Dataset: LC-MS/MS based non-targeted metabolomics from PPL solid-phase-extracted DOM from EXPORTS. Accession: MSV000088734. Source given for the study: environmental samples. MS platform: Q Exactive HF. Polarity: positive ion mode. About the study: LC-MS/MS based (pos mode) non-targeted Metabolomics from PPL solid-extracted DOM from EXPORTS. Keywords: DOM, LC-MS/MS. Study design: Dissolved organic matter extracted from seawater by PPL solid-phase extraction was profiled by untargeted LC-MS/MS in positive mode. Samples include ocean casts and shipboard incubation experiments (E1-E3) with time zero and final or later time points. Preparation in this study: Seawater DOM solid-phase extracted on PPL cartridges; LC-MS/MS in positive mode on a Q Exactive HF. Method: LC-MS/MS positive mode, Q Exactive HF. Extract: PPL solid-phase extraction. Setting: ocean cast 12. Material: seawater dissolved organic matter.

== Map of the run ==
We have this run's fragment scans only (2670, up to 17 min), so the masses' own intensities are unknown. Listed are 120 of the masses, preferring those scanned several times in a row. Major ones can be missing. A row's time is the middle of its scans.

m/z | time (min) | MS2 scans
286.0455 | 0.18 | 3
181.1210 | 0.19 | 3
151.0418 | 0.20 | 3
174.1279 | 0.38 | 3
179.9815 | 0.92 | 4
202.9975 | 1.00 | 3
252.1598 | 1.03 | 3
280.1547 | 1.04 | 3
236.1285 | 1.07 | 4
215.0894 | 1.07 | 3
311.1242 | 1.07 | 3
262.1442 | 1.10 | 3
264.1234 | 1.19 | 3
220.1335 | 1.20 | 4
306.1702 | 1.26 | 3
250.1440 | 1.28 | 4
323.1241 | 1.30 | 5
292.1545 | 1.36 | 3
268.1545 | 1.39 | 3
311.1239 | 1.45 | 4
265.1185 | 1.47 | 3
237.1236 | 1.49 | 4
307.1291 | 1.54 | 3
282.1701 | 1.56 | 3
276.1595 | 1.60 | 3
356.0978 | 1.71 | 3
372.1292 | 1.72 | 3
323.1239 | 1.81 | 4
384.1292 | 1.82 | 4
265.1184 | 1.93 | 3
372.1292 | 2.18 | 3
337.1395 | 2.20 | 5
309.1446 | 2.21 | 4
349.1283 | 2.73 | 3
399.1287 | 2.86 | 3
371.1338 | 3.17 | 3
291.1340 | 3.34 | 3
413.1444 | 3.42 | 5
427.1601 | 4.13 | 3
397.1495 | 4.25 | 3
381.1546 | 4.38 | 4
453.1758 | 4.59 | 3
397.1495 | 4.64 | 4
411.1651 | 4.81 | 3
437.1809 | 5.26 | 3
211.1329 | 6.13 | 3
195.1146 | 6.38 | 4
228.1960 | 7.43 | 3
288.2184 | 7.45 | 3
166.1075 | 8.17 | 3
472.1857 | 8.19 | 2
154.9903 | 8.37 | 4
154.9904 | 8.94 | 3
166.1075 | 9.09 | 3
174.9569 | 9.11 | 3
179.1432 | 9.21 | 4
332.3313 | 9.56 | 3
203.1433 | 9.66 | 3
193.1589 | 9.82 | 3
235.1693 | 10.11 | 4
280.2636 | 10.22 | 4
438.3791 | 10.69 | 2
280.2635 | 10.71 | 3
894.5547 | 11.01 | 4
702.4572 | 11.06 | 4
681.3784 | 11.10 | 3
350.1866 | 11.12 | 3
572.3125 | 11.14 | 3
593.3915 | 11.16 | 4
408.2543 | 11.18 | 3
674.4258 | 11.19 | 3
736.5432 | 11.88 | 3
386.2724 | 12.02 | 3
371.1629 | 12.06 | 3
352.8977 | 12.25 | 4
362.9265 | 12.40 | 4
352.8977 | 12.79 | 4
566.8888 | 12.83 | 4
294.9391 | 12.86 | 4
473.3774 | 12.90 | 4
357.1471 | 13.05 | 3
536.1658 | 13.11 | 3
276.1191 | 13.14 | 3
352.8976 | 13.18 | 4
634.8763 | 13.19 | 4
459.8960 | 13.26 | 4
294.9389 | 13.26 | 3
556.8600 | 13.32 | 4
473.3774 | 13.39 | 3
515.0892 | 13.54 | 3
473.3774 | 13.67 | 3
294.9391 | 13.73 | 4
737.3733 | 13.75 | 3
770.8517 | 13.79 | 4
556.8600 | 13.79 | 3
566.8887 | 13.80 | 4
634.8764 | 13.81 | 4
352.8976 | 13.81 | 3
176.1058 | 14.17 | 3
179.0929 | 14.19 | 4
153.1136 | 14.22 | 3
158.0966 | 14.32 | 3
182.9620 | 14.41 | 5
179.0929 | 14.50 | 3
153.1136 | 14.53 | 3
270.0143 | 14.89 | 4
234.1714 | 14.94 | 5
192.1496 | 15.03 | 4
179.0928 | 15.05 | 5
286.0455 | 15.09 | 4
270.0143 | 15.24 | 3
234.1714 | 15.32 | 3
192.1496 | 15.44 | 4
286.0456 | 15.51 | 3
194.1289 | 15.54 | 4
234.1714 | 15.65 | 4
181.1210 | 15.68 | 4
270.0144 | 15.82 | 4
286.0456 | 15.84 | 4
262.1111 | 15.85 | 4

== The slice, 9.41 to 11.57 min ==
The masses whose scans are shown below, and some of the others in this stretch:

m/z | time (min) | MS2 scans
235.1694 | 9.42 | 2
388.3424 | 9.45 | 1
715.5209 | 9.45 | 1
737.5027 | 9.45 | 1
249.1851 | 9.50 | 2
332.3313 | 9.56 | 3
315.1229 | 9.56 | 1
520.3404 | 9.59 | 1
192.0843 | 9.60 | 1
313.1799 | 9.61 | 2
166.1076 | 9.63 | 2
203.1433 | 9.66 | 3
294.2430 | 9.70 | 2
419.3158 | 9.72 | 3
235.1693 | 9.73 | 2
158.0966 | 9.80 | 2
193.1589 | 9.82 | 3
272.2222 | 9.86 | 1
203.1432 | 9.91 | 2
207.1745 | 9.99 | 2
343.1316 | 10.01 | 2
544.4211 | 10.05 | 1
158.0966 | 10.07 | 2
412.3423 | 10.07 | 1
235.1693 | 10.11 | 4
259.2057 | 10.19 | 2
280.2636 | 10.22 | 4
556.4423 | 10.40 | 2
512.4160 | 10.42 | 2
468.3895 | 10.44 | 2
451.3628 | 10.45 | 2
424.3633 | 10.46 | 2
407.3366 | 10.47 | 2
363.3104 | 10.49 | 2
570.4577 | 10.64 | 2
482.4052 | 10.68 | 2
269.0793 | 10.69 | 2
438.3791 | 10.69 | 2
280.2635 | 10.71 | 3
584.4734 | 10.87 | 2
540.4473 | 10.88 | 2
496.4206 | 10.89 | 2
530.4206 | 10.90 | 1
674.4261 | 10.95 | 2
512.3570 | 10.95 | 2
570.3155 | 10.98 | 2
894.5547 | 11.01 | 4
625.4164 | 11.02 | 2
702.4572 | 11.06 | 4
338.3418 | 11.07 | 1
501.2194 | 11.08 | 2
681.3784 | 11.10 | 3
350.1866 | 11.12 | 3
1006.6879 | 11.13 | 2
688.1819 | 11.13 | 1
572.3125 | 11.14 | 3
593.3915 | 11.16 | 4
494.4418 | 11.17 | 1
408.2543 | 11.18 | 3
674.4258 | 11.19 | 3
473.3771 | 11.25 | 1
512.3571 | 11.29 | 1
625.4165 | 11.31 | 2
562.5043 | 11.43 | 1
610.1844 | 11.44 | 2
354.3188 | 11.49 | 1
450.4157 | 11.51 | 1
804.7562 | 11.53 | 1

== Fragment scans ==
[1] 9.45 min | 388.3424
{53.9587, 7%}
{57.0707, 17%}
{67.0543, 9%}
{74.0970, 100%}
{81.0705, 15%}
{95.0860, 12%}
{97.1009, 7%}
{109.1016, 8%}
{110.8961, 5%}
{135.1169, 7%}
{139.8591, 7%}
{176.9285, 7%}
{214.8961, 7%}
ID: Ion formula C22H46NO4+; adduct and structure open.
Peak formulas, by exact mass:
  m/z 135.1169 C10H15+
  m/z 109.1016 C8H13+
  m/z 97.1009 C7H13+
  m/z 95.0860 C7H11+
  m/z 81.0705 C6H9+
  m/z 67.0543 C5H7+
  m/z 57.0707 C4H9+

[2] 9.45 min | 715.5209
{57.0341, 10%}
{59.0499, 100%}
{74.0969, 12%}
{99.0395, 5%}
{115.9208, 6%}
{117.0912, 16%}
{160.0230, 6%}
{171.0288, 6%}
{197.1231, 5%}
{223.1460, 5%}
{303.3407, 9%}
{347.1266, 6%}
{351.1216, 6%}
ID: Likely PPG (12), CC(O)COC(C)COC(C)COC(C)COC(C)COC(C)COC(C)COC(C)COC(C)COC(C)COC(C)COC(C)CO (C36H74O13, [M+H]+). This scan alone may not settle the call.
Peak formulas, by exact mass:
  m/z 171.0288 C7H7O5+
  m/z 117.0912 C6H13O2+
  m/z 59.0499 C3H7O+
  m/z 57.0341 C3H5O+
Ranked candidates for C36H74O13 [M+H]+:
  PPG (12), CC(O)COC(C)COC(C)COC(C)COC(C)COC(C)COC(C)COC(C)COC(C)COC(C)COC(C)COC(C)CO (71%)
  something else (29%)

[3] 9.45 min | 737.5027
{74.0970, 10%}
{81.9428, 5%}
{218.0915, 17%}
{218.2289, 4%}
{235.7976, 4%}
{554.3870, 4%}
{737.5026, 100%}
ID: Appears at about the same time as scan 2, and together they fit one molecule, C36H74O13, as [M+H]+ there and [M+Na]+ here. That would make the ion C36H74NaO13+.

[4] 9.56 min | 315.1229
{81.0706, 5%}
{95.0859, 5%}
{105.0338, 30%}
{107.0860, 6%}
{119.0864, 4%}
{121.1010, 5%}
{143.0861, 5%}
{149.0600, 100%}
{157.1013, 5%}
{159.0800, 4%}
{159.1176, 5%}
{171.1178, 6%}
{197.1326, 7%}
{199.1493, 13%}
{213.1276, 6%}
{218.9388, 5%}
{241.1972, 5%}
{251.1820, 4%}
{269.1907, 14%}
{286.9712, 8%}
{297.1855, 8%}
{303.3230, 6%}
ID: Likely Diethylene glycol dibenzoate, O=C(OCCOCCOC(=O)c1ccccc1)c1ccccc1 (C18H18O5, [M+H]+).
Peak formulas, by exact mass:
  m/z 213.1276 C15H17O+
  m/z 199.1493 C15H19+
  m/z 197.1326 C15H17+
  m/z 171.1178 C13H15+
  m/z 159.1176 C12H15+
  m/z 157.1013 C12H13+
  m/z 149.0600 C9H9O2+ (piece *CCOC(=O)c1ccccc1)
  m/z 143.0861 C11H11+
  m/z 121.1010 C9H13+
  m/z 107.0860 C8H11+
  m/z 105.0338 C7H5O+ benzoyl
  m/z 95.0859 C7H11+
  m/z 81.0706 C6H9+
Ranked candidates for C18H18O5 [M+H]+:
  Diethylene glycol dibenzoate, O=C(OCCOCCOC(=O)c1ccccc1)c1ccccc1 (75%)
  something else (25%)

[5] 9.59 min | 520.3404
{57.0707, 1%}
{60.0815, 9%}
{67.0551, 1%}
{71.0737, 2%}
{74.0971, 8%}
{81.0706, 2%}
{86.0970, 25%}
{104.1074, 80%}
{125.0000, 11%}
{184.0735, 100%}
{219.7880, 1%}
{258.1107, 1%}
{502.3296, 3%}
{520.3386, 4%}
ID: LPC 18:2, C26H50NO7P, [M+H]+; lysophosphatidylcholine by its class-specific fragments.
Peak formulas, by exact mass:
  m/z 520.3386 precursor
  m/z 184.0735 C5H15NO4P+
  m/z 125.0000 C2H6O4P+
  m/z 104.1074 C5H14NO+
  m/z 86.0970 C5H12N+
  m/z 74.0971 C4H12N+
  m/z 60.0815 C3H10N+

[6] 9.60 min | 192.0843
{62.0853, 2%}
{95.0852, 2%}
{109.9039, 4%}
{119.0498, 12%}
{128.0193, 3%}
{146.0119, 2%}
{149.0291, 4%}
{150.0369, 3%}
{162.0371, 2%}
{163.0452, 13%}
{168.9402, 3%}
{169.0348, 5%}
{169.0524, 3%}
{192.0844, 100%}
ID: Tentative composition C11H14NS+. This spectrum alone may not be enough to confirm it.

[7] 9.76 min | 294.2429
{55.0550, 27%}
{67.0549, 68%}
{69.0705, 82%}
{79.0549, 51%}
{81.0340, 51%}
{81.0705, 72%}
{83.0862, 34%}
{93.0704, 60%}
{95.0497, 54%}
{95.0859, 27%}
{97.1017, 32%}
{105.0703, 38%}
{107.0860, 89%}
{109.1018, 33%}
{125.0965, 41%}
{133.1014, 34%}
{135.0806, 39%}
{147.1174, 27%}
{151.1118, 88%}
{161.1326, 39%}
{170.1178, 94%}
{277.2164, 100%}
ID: Ion formula C18H32NO2+; adduct and structure open.
Peak formulas, by exact mass:
  m/z 277.2164 C18H29O2+ (NH3 lost)
  m/z 170.1178 C9H16NO2+
  m/z 161.1326 C12H17+
  m/z 151.1118 C10H15O+
  m/z 147.1174 C11H15+
  m/z 135.0806 C9H11O+
  m/z 133.1014 C10H13+
  m/z 125.0965 C8H13O+
  m/z 109.1018 C8H13+
  m/z 107.0860 C8H11+
  m/z 105.0703 C8H9+
  m/z 97.1017 C7H13+
  m/z 95.0859 C7H11+
  m/z 95.0497 C6H7O+
  m/z 93.0704 C7H9+
  m/z 83.0862 C6H11+
  m/z 81.0705 C6H9+
  m/z 81.0340 C5H5O+
  m/z 79.0549 C6H7+
  m/z 69.0705 C5H9+
  m/z 67.0549 C5H7+
  m/z 55.0550 C4H7+

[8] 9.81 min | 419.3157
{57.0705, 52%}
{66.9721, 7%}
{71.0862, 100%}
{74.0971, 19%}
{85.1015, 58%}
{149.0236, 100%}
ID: Ion formula C26H43O4+; adduct and structure open. Class: Benzene and substituted derivatives.
Peak formulas, by exact mass:
  m/z 149.0236 C8H5O3+
  m/z 85.1015 C6H13+
  m/z 71.0862 C5H11+
  m/z 57.0705 C4H9+

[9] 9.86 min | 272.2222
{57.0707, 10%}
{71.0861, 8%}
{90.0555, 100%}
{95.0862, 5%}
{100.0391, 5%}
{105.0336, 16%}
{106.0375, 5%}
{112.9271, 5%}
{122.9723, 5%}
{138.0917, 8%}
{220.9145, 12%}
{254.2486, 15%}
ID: A weak lead: FA 12:0 amide of alanine, C15H29NO3, [M+H]+.
Peak formulas, by exact mass:
  m/z 138.0917 C8H12NO+
  m/z 105.0336 C7H5O+
  m/z 100.0391 C4H6NO2+
  m/z 95.0862 C7H11+
  m/z 90.0555 C3H8NO2+
  m/z 71.0861 C5H11+
  m/z 57.0707 C4H9+

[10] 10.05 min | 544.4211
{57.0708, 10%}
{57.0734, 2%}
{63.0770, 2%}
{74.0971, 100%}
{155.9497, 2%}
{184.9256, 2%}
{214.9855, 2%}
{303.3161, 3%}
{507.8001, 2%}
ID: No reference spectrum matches. Candidate ion formulas, none certain: C30H58NO7+, score 0.39. Fragments with one fitting formula: 74.0971 C4H12N+.

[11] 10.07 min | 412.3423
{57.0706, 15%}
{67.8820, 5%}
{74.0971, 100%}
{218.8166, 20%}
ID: Ion formula C24H46NO4+; adduct and structure open.
Peak formulas, by exact mass:
  m/z 74.0971 C4H12N+
  m/z 57.0706 C4H9+

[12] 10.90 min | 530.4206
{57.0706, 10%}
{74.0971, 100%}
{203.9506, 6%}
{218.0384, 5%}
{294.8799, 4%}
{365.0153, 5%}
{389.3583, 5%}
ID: Tentative composition C33H56NO4+.
Peak formulas, by exact mass:
  m/z 74.0971 C4H12N+
  m/z 57.0706 C4H9+

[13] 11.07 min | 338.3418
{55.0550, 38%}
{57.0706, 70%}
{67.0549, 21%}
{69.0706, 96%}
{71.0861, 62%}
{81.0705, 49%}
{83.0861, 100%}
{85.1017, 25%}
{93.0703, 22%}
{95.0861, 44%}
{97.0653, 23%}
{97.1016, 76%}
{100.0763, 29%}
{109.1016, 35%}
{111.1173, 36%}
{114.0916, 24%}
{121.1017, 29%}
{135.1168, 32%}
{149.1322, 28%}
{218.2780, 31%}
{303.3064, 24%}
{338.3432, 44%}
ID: A weak lead: FA 22:1 amide, C22H43NO, [M+H]+.
Peak formulas, by exact mass:
  m/z 338.3432 precursor
  m/z 303.3064 C22H39+ (H2O + NH3 lost)
  m/z 149.1322 C11H17+
  m/z 135.1168 C10H15+
  m/z 121.1017 C9H13+
  m/z 114.0916 C6H12NO+
  m/z 111.1173 C8H15+
  m/z 109.1016 C8H13+
  m/z 100.0763 C5H10NO+
  m/z 97.1016 C7H13+
  m/z 97.0653 C6H9O+
  m/z 95.0861 C7H11+
  m/z 93.0703 C7H9+
  m/z 85.1017 C6H13+
  m/z 83.0861 C6H11+
  m/z 81.0705 C6H9+
  m/z 71.0861 C5H11+
  m/z 69.0706 C5H9+
  m/z 67.0549 C5H7+
  m/z 57.0706 C4H9+
  m/z 55.0550 C4H7+

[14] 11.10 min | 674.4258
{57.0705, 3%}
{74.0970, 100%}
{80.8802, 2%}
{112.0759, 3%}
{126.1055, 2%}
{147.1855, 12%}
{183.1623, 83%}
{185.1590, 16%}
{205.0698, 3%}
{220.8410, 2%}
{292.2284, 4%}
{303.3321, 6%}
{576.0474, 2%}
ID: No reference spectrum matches. Candidate ion formulas, none certain: C38H60NO9+, score 0.33. Fragments with one fitting formula: 74.0970 C4H12N+.

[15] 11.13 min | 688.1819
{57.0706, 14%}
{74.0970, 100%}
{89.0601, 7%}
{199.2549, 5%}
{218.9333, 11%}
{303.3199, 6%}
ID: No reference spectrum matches. Candidate ion formulas, none certain: C31H36N3O11P2+, score 0.08. Fragments with one fitting formula: 89.0601 C4H9O2+, 74.0970 C4H12N+.

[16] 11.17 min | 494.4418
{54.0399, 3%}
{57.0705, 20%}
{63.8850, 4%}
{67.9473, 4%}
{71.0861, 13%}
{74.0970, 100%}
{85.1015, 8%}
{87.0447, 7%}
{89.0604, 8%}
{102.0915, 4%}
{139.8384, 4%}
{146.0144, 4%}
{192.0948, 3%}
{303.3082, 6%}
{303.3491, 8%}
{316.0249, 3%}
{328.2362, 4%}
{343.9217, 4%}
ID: Tentative composition C27H60NO6+. This spectrum alone may not be enough to confirm it.
Peak formulas, by exact mass:
  m/z 87.0447 C4H7O2+
  m/z 85.1015 C6H13+
  m/z 71.0861 C5H11+
  m/z 57.0705 C4H9+

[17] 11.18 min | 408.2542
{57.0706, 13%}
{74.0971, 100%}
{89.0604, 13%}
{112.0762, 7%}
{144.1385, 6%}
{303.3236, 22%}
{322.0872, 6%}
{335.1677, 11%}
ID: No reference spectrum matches. Candidate ion formulas, none certain: C26H34NO3+, score 0.39. Fragments with one fitting formula: 144.1385 C8H18NO+, 112.0762 C6H10NO+, 89.0604 C4H9O2+, 74.0971 C4H12N+.

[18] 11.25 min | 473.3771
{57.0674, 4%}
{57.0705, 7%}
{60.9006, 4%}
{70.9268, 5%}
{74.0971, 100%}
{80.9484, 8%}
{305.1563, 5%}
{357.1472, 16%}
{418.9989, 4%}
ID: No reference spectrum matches. Candidate ion formulas, none certain: C26H53N2O3S+, score 0.24. Fragments with one fitting formula: 74.0971 C4H12N+, 57.0705 C4H9+.

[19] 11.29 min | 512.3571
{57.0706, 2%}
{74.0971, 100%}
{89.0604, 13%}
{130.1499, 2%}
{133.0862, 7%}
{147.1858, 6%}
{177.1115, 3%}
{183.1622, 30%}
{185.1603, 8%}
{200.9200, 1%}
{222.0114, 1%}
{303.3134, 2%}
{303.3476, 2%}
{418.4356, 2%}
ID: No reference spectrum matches. Candidate ion formulas, none certain: C28H50NO7+, score 0.10. Fragments with one fitting formula: 133.0862 C6H13O3+, 89.0604 C4H9O2+, 74.0971 C4H12N+.

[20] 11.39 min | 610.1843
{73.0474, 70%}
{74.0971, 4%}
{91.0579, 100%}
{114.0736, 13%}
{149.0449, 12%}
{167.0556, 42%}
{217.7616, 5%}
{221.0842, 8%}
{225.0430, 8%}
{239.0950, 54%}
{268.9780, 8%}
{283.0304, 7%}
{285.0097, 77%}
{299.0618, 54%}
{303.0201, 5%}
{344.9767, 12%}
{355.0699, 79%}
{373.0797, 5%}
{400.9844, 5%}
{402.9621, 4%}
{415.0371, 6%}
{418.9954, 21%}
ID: Likely siloxane background ion.

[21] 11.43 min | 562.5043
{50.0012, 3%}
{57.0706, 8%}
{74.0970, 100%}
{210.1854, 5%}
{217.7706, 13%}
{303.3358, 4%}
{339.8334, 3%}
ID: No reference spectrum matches. Candidate ion formulas, none certain: C32H68NO6+, score 0.53. Assuming C32H68NO6+: peaks explained: 210.1854 C13H24NO+, 57.0706 C4H9+.

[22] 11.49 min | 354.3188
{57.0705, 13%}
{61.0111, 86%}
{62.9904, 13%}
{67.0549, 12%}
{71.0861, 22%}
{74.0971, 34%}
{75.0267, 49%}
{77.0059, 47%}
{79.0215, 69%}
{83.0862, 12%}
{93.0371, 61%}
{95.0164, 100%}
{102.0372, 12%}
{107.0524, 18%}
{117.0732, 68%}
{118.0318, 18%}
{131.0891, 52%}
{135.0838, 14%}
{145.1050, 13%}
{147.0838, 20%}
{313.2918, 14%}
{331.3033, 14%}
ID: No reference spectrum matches. No formula scored well. Fragments with one fitting formula: 83.0862 C6H11+, 74.0971 C4H12N+, 71.0861 C5H11+, 67.0549 C5H7+, 57.0705 C4H9+.

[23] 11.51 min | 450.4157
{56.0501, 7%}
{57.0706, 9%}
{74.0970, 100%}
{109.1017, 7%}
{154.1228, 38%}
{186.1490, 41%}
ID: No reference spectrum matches. No formula scored well. Fragments with one fitting formula: 154.1228 C9H16NO+, 109.1017 C8H13+, 74.0970 C4H12N+, 56.0501 C3H6N+.

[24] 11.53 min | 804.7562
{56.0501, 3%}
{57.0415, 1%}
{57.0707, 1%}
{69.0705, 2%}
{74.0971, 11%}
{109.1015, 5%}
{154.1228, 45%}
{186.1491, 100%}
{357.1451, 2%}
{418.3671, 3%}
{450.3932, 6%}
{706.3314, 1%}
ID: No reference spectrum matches. No formula scored well. Fragments with one fitting formula: 154.1228 C9H16NO+, 109.1015 C8H13+, 74.0971 C4H12N+.

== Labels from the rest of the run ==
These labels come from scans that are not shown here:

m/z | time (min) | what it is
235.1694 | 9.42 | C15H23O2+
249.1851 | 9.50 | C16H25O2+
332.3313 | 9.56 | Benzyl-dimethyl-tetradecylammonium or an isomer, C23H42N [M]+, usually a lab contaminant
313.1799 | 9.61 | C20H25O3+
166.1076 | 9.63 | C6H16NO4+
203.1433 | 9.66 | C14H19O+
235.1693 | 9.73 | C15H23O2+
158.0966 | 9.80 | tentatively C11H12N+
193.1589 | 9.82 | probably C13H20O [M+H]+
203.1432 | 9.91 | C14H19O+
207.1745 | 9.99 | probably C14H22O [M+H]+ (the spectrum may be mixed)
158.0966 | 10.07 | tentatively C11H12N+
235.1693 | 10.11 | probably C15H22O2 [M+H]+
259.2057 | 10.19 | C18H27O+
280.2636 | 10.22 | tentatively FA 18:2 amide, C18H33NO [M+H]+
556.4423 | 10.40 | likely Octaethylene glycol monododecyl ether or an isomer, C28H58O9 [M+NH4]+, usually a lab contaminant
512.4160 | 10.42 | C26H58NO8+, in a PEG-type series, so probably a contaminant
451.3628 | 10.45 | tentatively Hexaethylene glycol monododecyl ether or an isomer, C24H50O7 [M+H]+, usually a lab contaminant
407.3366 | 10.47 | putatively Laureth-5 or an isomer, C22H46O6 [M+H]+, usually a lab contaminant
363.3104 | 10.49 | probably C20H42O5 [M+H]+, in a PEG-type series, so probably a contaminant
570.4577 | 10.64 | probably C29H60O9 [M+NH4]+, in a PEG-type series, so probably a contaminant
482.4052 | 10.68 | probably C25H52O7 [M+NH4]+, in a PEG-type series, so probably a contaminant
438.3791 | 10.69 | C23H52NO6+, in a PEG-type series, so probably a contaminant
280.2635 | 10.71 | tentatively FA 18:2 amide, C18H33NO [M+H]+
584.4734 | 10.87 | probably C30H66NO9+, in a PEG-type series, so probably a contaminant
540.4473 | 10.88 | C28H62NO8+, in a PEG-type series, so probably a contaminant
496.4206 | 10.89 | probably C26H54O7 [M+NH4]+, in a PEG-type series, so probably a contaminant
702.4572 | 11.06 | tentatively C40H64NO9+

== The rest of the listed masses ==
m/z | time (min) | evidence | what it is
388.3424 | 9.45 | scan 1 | C22H46NO4+
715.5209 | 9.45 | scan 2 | likely PPG (12), C36H74O13 [M+H]+, usually a lab contaminant
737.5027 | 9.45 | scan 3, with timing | probably [M+Na]+ of the molecule that gives 715.5209 (likely PPG (12)), usually a lab contaminant
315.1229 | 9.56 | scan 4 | likely Diethylene glycol dibenzoate, C18H18O5 [M+H]+, usually a lab contaminant
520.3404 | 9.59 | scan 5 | LPC 18:2, C26H50NO7P [M+H]+
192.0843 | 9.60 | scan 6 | tentatively C11H14NS+
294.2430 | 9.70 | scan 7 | C18H32NO2+
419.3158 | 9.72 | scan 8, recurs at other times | C26H43O4+ (perhaps background, or a peak's tail)
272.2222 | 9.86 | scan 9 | tentatively FA 12:0 amide of alanine, C15H29NO3 [M+H]+
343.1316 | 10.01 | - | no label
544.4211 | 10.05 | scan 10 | no label
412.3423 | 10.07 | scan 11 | C24H46NO4+
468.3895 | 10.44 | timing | probably [M+NH4]+ of the molecule that gives 451.3628 (tentatively Hexaethylene glycol monododecyl ether or an isomer), usually a lab contaminant
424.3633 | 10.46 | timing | probably [M+NH4]+ of the molecule that gives 407.3366 (putatively Laureth-5 or an isomer), usually a lab contaminant
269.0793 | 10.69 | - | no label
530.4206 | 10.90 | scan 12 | tentatively C33H56NO4+
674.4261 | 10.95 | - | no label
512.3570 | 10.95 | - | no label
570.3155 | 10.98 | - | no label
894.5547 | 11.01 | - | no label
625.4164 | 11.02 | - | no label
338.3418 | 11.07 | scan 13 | tentatively FA 22:1 amide, C22H43NO [M+H]+, usually a lab contaminant
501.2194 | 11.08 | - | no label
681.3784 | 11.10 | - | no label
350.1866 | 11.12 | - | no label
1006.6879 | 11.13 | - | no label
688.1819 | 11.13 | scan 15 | no label
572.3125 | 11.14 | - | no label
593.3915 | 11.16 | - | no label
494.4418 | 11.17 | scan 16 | tentatively C27H60NO6+
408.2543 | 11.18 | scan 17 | no label
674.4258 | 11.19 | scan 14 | no label
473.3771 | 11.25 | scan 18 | no label
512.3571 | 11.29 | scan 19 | no label
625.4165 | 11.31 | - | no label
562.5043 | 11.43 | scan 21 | no label
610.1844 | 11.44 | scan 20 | probably a siloxane background ion
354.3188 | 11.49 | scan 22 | no label
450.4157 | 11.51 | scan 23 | no label
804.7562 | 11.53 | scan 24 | no label

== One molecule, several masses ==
- At 9.45 min, 2 masses probably come from one molecule, likely PPG (12) (C36H74O13), usually a lab contaminant: 715.5209 [M+H]+ and 737.5027 [M+Na]+.
- At 10.45 min, 2 masses probably come from one molecule, tentatively Hexaethylene glycol monododecyl ether or an isomer (C24H50O7), usually a lab contaminant: 451.3628 [M+H]+ and 468.3895 [M+NH4]+.
- At 10.47 min, 2 masses probably come from one molecule, putatively Laureth-5 or an isomer (C22H46O6), usually a lab contaminant: 407.3366 [M+H]+ and 424.3633 [M+NH4]+.